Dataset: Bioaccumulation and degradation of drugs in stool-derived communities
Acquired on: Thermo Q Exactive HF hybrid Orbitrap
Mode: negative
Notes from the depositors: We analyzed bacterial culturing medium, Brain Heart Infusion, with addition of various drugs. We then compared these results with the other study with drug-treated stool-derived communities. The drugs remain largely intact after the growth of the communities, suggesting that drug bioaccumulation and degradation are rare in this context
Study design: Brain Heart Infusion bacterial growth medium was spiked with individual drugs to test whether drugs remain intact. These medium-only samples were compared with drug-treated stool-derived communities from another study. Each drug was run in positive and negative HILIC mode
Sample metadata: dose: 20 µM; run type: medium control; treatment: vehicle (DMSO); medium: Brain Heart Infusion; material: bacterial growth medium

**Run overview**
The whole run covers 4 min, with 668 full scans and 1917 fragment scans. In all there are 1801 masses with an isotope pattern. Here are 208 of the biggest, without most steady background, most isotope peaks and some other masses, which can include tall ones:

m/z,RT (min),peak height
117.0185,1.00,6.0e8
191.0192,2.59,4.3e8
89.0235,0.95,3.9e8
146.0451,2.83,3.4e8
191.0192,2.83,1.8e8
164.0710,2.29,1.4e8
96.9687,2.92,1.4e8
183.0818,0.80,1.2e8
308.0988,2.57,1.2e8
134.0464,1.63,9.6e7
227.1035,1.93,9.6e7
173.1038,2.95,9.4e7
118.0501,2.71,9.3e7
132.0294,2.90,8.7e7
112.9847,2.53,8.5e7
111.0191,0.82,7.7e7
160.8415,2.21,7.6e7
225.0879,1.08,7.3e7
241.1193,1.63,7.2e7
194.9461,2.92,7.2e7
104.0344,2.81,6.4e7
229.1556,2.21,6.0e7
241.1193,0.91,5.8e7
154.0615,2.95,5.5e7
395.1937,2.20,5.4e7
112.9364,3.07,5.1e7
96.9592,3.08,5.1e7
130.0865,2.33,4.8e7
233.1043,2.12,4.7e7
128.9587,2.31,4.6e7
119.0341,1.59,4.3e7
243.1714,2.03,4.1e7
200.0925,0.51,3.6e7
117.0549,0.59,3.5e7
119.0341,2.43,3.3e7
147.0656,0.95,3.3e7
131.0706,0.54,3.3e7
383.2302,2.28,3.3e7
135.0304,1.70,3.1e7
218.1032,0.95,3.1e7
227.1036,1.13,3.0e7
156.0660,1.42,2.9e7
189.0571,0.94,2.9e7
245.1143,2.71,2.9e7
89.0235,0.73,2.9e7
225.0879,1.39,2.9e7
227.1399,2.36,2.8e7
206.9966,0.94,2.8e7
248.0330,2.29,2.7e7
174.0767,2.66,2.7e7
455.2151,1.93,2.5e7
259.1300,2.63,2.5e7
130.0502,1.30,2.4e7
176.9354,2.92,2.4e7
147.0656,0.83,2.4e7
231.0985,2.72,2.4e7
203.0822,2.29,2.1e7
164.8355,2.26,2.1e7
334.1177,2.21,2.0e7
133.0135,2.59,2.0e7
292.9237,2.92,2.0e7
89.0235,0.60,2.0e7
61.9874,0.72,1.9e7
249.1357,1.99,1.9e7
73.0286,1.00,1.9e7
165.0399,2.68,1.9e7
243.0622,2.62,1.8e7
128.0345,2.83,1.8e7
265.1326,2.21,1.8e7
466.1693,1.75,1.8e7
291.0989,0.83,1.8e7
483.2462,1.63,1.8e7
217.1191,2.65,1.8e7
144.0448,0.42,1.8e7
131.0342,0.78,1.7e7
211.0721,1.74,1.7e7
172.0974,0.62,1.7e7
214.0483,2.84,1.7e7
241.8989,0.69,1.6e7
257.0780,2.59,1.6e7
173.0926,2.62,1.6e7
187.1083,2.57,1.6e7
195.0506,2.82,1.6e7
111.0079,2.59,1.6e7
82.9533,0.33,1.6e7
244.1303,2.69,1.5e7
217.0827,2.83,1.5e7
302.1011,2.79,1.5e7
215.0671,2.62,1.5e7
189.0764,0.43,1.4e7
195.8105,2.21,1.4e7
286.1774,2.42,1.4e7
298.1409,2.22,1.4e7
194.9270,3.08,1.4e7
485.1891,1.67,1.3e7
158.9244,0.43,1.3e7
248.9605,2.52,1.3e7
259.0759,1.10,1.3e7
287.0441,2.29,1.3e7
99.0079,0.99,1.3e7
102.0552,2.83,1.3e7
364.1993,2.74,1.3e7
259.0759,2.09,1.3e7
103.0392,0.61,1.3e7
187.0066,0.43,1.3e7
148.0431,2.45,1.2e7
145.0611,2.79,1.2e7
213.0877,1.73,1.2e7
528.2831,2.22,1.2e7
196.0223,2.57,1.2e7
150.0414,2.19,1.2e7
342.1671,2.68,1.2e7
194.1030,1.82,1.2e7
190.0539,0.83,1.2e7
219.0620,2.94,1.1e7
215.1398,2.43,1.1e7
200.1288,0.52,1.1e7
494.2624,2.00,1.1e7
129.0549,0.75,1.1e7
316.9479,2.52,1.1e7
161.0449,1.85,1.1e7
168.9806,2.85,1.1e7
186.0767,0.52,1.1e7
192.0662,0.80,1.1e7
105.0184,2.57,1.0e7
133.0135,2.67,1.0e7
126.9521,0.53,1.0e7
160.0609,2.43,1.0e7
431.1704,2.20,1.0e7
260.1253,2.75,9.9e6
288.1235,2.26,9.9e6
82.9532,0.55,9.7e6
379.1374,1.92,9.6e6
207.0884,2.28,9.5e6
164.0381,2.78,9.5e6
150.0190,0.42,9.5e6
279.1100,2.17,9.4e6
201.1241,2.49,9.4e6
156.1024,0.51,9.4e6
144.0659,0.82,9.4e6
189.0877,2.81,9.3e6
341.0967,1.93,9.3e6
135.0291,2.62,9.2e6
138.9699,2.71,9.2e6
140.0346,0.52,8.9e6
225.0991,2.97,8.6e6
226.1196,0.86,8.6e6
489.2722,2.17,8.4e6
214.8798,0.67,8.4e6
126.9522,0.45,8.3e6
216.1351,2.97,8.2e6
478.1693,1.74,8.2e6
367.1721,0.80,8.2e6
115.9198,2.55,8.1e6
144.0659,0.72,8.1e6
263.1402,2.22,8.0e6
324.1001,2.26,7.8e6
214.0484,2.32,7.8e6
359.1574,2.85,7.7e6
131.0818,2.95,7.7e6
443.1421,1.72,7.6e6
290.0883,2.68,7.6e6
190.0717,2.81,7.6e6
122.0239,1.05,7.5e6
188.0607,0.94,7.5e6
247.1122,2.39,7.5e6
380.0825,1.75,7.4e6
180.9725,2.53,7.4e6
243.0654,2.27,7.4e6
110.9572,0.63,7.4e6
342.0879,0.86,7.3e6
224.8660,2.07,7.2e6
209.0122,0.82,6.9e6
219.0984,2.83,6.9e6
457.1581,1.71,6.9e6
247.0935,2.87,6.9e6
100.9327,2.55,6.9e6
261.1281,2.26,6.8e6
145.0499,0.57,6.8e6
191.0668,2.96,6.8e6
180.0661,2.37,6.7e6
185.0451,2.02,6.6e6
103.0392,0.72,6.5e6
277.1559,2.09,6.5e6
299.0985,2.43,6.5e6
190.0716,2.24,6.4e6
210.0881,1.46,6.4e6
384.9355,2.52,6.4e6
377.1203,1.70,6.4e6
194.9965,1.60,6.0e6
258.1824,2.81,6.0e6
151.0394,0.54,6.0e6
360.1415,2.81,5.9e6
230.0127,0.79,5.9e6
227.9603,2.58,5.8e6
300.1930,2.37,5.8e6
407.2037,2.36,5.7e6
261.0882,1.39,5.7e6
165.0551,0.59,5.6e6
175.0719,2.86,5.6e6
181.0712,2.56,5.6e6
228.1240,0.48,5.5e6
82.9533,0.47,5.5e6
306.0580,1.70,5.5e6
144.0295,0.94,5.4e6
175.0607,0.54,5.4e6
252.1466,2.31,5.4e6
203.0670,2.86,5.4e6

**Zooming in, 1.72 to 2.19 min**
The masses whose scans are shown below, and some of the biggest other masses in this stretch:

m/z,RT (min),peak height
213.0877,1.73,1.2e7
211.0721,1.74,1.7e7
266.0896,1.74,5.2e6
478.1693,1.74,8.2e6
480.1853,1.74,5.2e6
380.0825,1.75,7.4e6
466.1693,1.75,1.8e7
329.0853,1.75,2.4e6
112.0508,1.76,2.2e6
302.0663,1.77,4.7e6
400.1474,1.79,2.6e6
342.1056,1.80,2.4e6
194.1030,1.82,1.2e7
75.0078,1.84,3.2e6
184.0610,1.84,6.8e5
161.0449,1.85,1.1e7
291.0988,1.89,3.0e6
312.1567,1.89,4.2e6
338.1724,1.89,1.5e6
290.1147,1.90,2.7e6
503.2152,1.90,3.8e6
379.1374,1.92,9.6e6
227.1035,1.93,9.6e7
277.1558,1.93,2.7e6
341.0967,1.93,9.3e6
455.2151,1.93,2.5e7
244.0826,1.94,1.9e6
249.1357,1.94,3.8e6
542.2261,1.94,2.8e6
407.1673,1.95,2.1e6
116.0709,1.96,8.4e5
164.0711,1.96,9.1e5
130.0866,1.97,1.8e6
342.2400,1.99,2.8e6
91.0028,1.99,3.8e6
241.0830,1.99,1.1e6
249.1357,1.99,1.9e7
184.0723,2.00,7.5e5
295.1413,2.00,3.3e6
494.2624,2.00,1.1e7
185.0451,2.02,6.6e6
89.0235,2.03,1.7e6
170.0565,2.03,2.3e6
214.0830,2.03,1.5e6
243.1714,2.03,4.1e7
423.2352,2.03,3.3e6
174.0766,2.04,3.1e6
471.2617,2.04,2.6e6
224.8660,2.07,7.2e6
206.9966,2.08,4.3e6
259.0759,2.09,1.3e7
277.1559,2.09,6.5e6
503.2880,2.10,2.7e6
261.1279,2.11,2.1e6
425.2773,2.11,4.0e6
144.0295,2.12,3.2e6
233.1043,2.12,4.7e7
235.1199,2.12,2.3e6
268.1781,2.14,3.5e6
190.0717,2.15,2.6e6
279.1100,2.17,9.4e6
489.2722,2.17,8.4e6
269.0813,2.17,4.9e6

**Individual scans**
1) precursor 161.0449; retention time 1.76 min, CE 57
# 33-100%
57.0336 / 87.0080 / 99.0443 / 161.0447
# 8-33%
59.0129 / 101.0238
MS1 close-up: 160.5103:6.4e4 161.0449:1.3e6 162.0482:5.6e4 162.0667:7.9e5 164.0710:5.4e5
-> Ion formula C6H9O5-; adduct and structure open.
Fragment ions:
m/z 57.0336 C3H5O-
m/z 59.0129 C2H3O2-
m/z 87.0080 C3H3O3-
m/z 99.0443 C5H7O2-
m/z 101.0238 C4H5O3-
m/z 161.0447 C6H9O5- precursor

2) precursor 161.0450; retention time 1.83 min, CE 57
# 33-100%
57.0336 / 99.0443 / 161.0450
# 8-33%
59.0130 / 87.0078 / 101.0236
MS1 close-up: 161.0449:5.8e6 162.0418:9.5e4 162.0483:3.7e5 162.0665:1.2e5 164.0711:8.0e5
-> Ion formula C6H9O5-; adduct and structure open. Class: Fatty Acyls.
Fragment ions:
m/z 57.0336 C3H5O-
m/z 59.0130 C2H3O2-
m/z 87.0078 C3H3O3-
m/z 99.0443 C5H7O2-
m/z 101.0236 C4H5O3-
m/z 161.0450 C6H9O5- precursor

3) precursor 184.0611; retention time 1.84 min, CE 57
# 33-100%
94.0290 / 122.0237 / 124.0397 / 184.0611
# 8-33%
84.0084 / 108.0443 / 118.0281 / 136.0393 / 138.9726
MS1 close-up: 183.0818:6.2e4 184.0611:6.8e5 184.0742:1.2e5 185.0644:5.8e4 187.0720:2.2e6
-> Ion formula C8H10NO4-; adduct and structure open.
Fragment ions:
m/z 84.0084 C3H2NO2-
m/z 94.0290 C5H4NO-
m/z 108.0443 C6H6NO-
m/z 118.0281 C7H4NO-
m/z 122.0237 C6H4NO2-
m/z 124.0397 C6H6NO2-
m/z 136.0393 C7H6NO2-
m/z 184.0611 C8H10NO4- precursor

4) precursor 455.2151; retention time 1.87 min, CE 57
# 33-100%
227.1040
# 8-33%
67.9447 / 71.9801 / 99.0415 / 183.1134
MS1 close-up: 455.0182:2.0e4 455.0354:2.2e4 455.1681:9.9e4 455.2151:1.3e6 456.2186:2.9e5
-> Ion formula C20H31N4O8-; adduct and structure open. Class: Carboxylic acids and derivatives. Another ion of the same compound would help confirm this.
Fragment ions:
m/z 183.1134 C9H15N2O2-

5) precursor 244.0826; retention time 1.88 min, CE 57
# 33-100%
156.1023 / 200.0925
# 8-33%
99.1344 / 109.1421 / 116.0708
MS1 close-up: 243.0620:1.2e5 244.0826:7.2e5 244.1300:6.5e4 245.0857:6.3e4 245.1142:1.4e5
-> Ion C10H14NO6-, likely [M-H]- of C10H15NO6; structure open. Class: Carboxylic acids and derivatives.
Fragment ions:
m/z 116.0708 C5H10NO2-
m/z 156.1023 C8H14NO2-
m/z 200.0925 C9H14NO4-

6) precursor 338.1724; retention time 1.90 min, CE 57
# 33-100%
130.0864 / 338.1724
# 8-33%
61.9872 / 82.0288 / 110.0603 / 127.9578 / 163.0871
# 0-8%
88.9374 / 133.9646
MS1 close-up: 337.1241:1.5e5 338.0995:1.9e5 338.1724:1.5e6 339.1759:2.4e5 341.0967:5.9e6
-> Tentative composition C16H24N3O5-.
Fragment ions:
m/z 82.0288 C4H4NO-
m/z 110.0603 C6H8NO-
m/z 130.0864 C6H12NO2-
m/z 163.0871 C9H11N2O-
m/z 338.1724 C16H24N3O5- precursor

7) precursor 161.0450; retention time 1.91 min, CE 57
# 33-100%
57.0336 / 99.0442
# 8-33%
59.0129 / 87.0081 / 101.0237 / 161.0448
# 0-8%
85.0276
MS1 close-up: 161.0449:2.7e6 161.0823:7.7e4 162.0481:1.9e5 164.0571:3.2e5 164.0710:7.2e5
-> Ion formula C6H9O5-; adduct and structure open. Class: Fatty Acyls.
Fragment ions:
m/z 57.0336 C3H5O-
m/z 59.0129 C2H3O2-
m/z 85.0276 C4H5O2-
m/z 87.0081 C3H3O3-
m/z 99.0442 C5H7O2-
m/z 101.0237 C4H5O3-
m/z 161.0448 C6H9O5- precursor

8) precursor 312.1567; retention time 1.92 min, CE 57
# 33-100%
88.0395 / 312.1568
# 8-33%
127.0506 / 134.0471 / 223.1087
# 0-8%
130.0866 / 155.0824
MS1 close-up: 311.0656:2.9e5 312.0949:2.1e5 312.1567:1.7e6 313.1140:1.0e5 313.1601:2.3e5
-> Ion formula C14H22N3O5-; adduct and structure open.
Fragment ions:
m/z 88.0395 C3H6NO2-
m/z 127.0506 C5H7N2O2-
m/z 130.0866 C6H12NO2-
m/z 155.0824 C7H11N2O2-
m/z 223.1087 C11H15N2O3-
m/z 312.1568 C14H22N3O5- precursor

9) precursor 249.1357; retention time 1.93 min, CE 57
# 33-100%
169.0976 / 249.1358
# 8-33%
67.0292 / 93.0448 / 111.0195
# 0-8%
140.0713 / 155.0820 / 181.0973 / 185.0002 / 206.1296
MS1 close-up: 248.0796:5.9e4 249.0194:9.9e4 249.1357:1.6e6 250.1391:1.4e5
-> Ion formula C12H17N4O2-; adduct and structure open. Class: Carboxylic acids and derivatives.
Fragment ions:
m/z 67.0292 C3H3N2-
m/z 93.0448 C5H5N2-
m/z 111.0195 C4H3N2O2-
m/z 140.0713 C7H10NO2-
m/z 155.0820 C7H11N2O2-
m/z 169.0976 C8H13N2O2-
m/z 181.0973 C9H13N2O2-
m/z 206.1296 C11H16N3O-
m/z 249.1358 C12H17N4O2- precursor

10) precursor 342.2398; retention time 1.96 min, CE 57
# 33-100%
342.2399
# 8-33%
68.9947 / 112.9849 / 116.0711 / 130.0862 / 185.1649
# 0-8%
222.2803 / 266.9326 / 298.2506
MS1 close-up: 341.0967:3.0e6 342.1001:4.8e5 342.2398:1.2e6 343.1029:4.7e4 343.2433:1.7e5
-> Ion C17H32N3O4-, likely [M-H]- of C17H33N3O4; structure open.
Fragment ions:
m/z 116.0711 C5H10NO2-
m/z 130.0862 C6H12NO2-
m/z 185.1649 C10H21N2O-
m/z 298.2506 C16H32N3O2-
m/z 342.2399 C17H32N3O4- precursor

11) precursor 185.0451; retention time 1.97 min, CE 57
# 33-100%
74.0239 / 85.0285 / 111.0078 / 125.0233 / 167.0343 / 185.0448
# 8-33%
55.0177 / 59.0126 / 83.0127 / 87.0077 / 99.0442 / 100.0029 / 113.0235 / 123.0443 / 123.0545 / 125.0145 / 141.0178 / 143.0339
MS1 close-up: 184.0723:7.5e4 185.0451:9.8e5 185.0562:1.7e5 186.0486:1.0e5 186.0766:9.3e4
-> Precursor ion composition C8H9O5-; no structure assigned.
Fragment ions:
m/z 55.0177 C3H3O-
m/z 59.0126 C2H3O2-
m/z 83.0127 C4H3O2-
m/z 85.0285 C4H5O2-
m/z 87.0077 C3H3O3-
m/z 99.0442 C5H7O2-
m/z 111.0078 C5H3O3-
m/z 113.0235 C5H5O3-
m/z 123.0443 C7H7O2-
m/z 125.0233 C6H5O3-
m/z 141.0178 C6H5O4-
m/z 143.0339 C6H7O4-
m/z 167.0343 C8H7O4-
m/z 185.0448 C8H9O5- precursor

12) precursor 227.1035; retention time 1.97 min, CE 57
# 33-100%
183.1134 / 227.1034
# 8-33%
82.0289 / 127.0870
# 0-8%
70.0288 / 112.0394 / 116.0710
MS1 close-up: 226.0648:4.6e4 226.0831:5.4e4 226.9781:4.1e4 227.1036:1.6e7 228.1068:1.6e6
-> Ion formula C10H15N2O4-; adduct and structure open. Class: Carboxylic acids and derivatives.
Fragment ions:
m/z 70.0288 C3H4NO-
m/z 82.0289 C4H4NO-
m/z 112.0394 C5H6NO2-
m/z 116.0710 C5H10NO2-
m/z 127.0870 C6H11N2O-
m/z 183.1134 C9H15N2O2-
m/z 227.1034 C10H15N2O4- precursor

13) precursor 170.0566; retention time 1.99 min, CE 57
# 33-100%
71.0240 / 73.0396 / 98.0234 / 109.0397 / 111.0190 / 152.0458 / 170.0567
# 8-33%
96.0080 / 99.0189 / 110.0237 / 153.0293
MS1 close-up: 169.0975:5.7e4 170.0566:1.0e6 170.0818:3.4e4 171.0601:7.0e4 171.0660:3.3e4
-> Ion formula C6H8N3O3-; adduct and structure open. Class: Carboxylic acids and derivatives.
Fragment ions:
m/z 71.0240 C2H3N2O-
m/z 73.0396 C2H5N2O-
m/z 96.0080 C4H2NO2-
m/z 98.0234 C4H4NO2-
m/z 99.0189 C3H3N2O2-
m/z 109.0397 C5H5N2O-
m/z 110.0237 C5H4NO2-
m/z 111.0190 C4H3N2O2-
m/z 152.0458 C6H6N3O2-
m/z 153.0293 C6H5N2O3-
m/z 170.0567 C6H8N3O3- precursor

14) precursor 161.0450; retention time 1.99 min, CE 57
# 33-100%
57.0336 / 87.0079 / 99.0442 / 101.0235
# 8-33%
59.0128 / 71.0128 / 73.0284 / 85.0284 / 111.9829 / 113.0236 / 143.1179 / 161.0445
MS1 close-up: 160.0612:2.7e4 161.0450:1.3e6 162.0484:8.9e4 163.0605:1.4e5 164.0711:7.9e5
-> Ion formula C6H9O5-; adduct and structure open.
Fragment ions:
m/z 57.0336 C3H5O-
m/z 59.0128 C2H3O2-
m/z 71.0128 C3H3O2-
m/z 73.0284 C3H5O2-
m/z 85.0284 C4H5O2-
m/z 87.0079 C3H3O3-
m/z 99.0442 C5H7O2-
m/z 101.0235 C4H5O3-
m/z 113.0236 C5H5O3-
m/z 161.0445 C6H9O5- precursor

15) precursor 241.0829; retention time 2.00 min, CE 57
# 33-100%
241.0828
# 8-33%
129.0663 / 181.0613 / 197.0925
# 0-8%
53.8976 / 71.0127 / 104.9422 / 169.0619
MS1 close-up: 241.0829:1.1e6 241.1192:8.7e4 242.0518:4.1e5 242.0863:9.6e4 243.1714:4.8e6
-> Ion formula C10H13N2O5-; adduct and structure open.
Fragment ions:
m/z 71.0127 C3H3O2-
m/z 129.0663 C5H9N2O2-
m/z 169.0619 C7H9N2O3-
m/z 181.0613 C8H9N2O3-
m/z 197.0925 C9H13N2O3-
m/z 241.0828 C10H13N2O5- precursor

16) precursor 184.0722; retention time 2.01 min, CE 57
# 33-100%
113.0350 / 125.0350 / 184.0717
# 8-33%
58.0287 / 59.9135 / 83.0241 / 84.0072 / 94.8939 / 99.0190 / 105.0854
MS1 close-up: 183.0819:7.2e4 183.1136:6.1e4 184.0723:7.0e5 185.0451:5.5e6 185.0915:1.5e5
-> Ion C7H10N3O3-, likely [M-H]- of C7H11N3O3; structure open. Class: Carboxylic acids and derivatives.
Fragment ions:
m/z 58.0287 C2H4NO-
m/z 83.0241 C3H3N2O-
m/z 84.0072 C3H2NO2-
m/z 99.0190 C3H3N2O2-
m/z 113.0350 C4H5N2O2-
m/z 125.0350 C5H5N2O2-
m/z 184.0717 C7H10N3O3- precursor
Possible structures for C7H11N3O3 [M-H]- (probability):
3-[(2S)-3,6-dioxopiperazin-2-yl]propanamide, NC(=O)CCC1NC(=O)CNC1=O (in silico), p=0.15
2-(5-methyl-3,6-dioxopiperazin-2-yl)acetamide, CC1NC(=O)C(CC(N)=O)NC1=O, p=0.03
something else, p=0.82

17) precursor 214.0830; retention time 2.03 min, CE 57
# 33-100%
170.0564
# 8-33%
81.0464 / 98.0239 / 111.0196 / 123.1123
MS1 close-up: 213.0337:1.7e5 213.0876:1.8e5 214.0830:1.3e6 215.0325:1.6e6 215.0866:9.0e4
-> Ion C8H12N3O4-, likely [M-H]- of C8H13N3O4; structure open.
Fragment ions:
m/z 81.0464 C4H5N2-
m/z 98.0239 C4H4NO2-
m/z 111.0196 C4H3N2O2-
m/z 170.0564 C6H8N3O3-
Possible structures for C8H13N3O4 [M-H]- (probability):
CC(O)C1NC(=O)C(CC(N)=O)NC1=O (in silico), p=0.08
CC(O)C1NC(=O)CNC(=O)CNC1=O (in silico), p=0.06
something else, p=0.86

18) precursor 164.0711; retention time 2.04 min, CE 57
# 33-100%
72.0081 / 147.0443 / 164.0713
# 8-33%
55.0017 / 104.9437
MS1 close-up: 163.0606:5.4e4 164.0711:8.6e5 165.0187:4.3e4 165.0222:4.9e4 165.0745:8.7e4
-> Ion C9H10NO2-, likely [M-H]- of C9H11NO2; structure open.
Fragment ions:
m/z 72.0081 C2H2NO2-
m/z 147.0443 C9H7O2-
m/z 164.0713 C9H10NO2- precursor
Possible structures for C9H11NO2 [M-H]- (probability):
Phenylalanine, NC(Cc1ccccc1)C(=O)O, p=0.14
something else, p=0.86

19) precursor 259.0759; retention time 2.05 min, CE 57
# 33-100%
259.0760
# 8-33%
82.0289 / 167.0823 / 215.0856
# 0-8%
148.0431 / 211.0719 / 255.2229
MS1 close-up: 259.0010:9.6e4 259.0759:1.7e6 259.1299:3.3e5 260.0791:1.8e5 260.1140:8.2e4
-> Ion formula C10H15N2O4S-; adduct and structure open. Class: Carboxylic acids and derivatives.
Fragment ions:
m/z 82.0289 C4H4NO-
m/z 148.0431 C5H10NO2S-
m/z 167.0823 C8H11N2O2-
m/z 211.0719 C9H11N2O4-
m/z 215.0856 C9H15N2O2S-
m/z 259.0760 C10H15N2O4S- precursor

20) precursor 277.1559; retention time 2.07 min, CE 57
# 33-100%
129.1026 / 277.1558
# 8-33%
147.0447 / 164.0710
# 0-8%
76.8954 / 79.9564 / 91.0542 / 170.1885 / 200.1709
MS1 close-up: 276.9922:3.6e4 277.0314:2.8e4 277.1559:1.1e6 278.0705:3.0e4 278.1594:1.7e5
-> Ion formula C15H21N2O3-; adduct and structure open. Class: Carboxylic acids and derivatives.
Fragment ions:
m/z 91.0542 C7H7-
m/z 129.1026 C6H13N2O-
m/z 147.0447 C9H7O2-
m/z 164.0710 C9H10NO2-
m/z 277.1558 C15H21N2O3- precursor

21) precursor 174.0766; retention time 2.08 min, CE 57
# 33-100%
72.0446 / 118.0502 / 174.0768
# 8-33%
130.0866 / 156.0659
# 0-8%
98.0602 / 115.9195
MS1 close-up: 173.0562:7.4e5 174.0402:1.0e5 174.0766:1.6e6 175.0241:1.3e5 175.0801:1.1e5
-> Ion formula C7H12NO4-; adduct and structure open. Class: Carboxylic acids and derivatives.
Fragment ions:
m/z 72.0446 C3H6NO-
m/z 98.0602 C5H8NO-
m/z 118.0502 C4H8NO3-
m/z 130.0866 C6H12NO2-
m/z 156.0659 C7H10NO3-
m/z 174.0768 C7H12NO4- precursor

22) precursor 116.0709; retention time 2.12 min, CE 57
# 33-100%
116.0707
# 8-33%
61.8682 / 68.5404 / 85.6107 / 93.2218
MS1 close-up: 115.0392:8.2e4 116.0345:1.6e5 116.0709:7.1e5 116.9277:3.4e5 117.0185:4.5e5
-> Tentative composition C5H10NO2-. A better scan would help confirm this.

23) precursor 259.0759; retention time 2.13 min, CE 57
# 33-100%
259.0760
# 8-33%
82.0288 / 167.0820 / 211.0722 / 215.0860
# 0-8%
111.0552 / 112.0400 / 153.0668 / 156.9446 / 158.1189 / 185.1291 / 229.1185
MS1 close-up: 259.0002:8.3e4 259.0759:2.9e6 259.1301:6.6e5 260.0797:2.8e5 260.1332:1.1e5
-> [M-H]- of C10H16N2O4S; a weak lead is PyroGlu-Met, CSCCC(NC(=O)C1CCC(=O)N1)C(=O)O or something close to it. Class: Carboxylic acids and derivatives.
Fragment ions:
m/z 82.0288 C4H4NO-
m/z 111.0552 C5H7N2O-
m/z 112.0400 C5H6NO2-
m/z 153.0668 C7H9N2O2-
m/z 167.0820 C8H11N2O2-
m/z 211.0722 C9H11N2O4-
m/z 215.0860 C9H15N2O2S-
m/z 259.0760 C10H15N2O4S- precursor

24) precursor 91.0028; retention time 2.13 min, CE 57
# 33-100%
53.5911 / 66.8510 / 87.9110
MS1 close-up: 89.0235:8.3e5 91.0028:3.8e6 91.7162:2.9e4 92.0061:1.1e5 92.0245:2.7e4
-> Reads as inorganic or metal-containing ion. A better scan would help confirm this.

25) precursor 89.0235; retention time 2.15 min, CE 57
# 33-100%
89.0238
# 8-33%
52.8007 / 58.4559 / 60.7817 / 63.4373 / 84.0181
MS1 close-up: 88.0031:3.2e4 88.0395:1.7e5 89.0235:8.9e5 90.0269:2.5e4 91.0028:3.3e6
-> Ion formula C3H5O3-; adduct and structure open. A better scan would help confirm this. Some main peaks are unassigned, so the spectrum may be mixed.

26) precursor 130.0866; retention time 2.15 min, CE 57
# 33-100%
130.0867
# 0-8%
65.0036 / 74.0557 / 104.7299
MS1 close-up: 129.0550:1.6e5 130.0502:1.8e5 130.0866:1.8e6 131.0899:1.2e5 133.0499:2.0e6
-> Ion formula C6H12NO2-; adduct and structure open. Possibly formed in the source.

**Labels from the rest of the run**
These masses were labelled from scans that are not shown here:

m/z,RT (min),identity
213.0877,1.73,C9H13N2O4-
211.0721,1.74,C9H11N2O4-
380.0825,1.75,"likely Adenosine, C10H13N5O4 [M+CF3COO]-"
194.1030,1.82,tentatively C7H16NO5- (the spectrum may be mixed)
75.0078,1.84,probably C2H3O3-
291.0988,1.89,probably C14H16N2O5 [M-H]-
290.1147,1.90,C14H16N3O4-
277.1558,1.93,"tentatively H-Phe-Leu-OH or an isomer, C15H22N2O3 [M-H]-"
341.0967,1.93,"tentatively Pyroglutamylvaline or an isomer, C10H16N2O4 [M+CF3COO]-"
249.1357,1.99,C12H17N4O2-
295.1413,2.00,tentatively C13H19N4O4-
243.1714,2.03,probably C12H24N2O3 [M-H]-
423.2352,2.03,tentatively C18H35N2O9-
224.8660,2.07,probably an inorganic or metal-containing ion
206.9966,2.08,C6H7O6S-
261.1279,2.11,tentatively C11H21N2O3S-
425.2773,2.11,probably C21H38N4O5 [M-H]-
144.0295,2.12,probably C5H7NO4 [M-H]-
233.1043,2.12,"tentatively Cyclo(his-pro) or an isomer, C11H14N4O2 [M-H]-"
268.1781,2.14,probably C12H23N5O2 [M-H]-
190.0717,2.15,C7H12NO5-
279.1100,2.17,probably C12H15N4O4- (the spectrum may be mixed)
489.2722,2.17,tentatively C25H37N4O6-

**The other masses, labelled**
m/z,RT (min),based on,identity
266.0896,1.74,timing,probably [M-H]- of the molecule that gives 380.0825 (likely Adenosine)
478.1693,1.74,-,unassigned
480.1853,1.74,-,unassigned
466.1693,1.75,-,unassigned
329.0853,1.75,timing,probably [M+NO3]- of the molecule that gives 380.0825 (likely Adenosine)
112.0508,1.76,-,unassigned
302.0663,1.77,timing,probably [M+Cl]- of the molecule that gives 380.0825 (likely Adenosine)
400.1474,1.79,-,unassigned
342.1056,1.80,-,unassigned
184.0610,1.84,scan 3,C8H10NO4-
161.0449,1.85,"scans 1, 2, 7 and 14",C6H9O5-
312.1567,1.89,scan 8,C14H22N3O5-
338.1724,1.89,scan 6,tentatively C16H24N3O5-
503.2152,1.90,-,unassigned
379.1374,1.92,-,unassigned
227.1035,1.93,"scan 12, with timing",probably [M-H]- of the molecule that gives 341.0967 (tentatively Pyroglutamylvaline or an isomer)
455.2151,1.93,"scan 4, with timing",probably [2M-H]- of the molecule that gives 341.0967 (tentatively Pyroglutamylvaline or an isomer)
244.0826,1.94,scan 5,probably C10H15NO6 [M-H]-
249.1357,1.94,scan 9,C12H17N4O2-
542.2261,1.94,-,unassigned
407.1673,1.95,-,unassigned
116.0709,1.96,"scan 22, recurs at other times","tentatively C5H10NO2- (perhaps background, or a peak's tail)"
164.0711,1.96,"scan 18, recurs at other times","probably C9H11NO2 [M-H]- (perhaps background, or a peak's tail)"
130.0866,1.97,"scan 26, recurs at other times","probably C6H12NO2- (perhaps background, or a peak's tail)"
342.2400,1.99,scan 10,probably C17H33N3O4 [M-H]-
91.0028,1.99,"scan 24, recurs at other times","probably an inorganic or metal-containing ion (perhaps background, or a peak's tail)"
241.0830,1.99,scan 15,C10H13N2O5-
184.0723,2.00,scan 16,probably C7H11N3O3 [M-H]-
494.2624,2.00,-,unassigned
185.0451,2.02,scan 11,C8H9O5-
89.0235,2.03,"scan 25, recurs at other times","probably C3H5O3- (the spectrum may be mixed) (perhaps background, or a peak's tail)"
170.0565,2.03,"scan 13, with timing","C6H8N3O3-, probably an in-source fragment of the molecule that gives 214.0830 (C8H13N3O4)"
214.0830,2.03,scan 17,probably C8H13N3O4 [M-H]-
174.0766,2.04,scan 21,C7H12NO4-
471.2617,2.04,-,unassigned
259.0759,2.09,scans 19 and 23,"tentatively PyroGlu-Met or an isomer, C10H16N2O4S [M-H]-"
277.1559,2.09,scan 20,C15H21N2O3-
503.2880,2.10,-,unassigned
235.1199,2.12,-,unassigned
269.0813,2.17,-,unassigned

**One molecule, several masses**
- At 1.75 min, 4 masses probably come from one molecule, likely Adenosine (C10H13N5O4): 380.0825 [M+CF3COO]-, 266.0896 [M-H]-, 302.0663 [M+Cl]- and 329.0853 [M+NO3]-.
- At 1.93 min, 3 masses probably come from one molecule, tentatively Pyroglutamylvaline or an isomer (C10H16N2O4): 341.0967 [M+CF3COO]-, 227.1035 [M-H]- and 455.2151 [2M-H]-.
- At 2.03 min, 2 masses probably come from one molecule, C8H13N3O4: 214.0830 [M-H]- and 170.0565 fragment.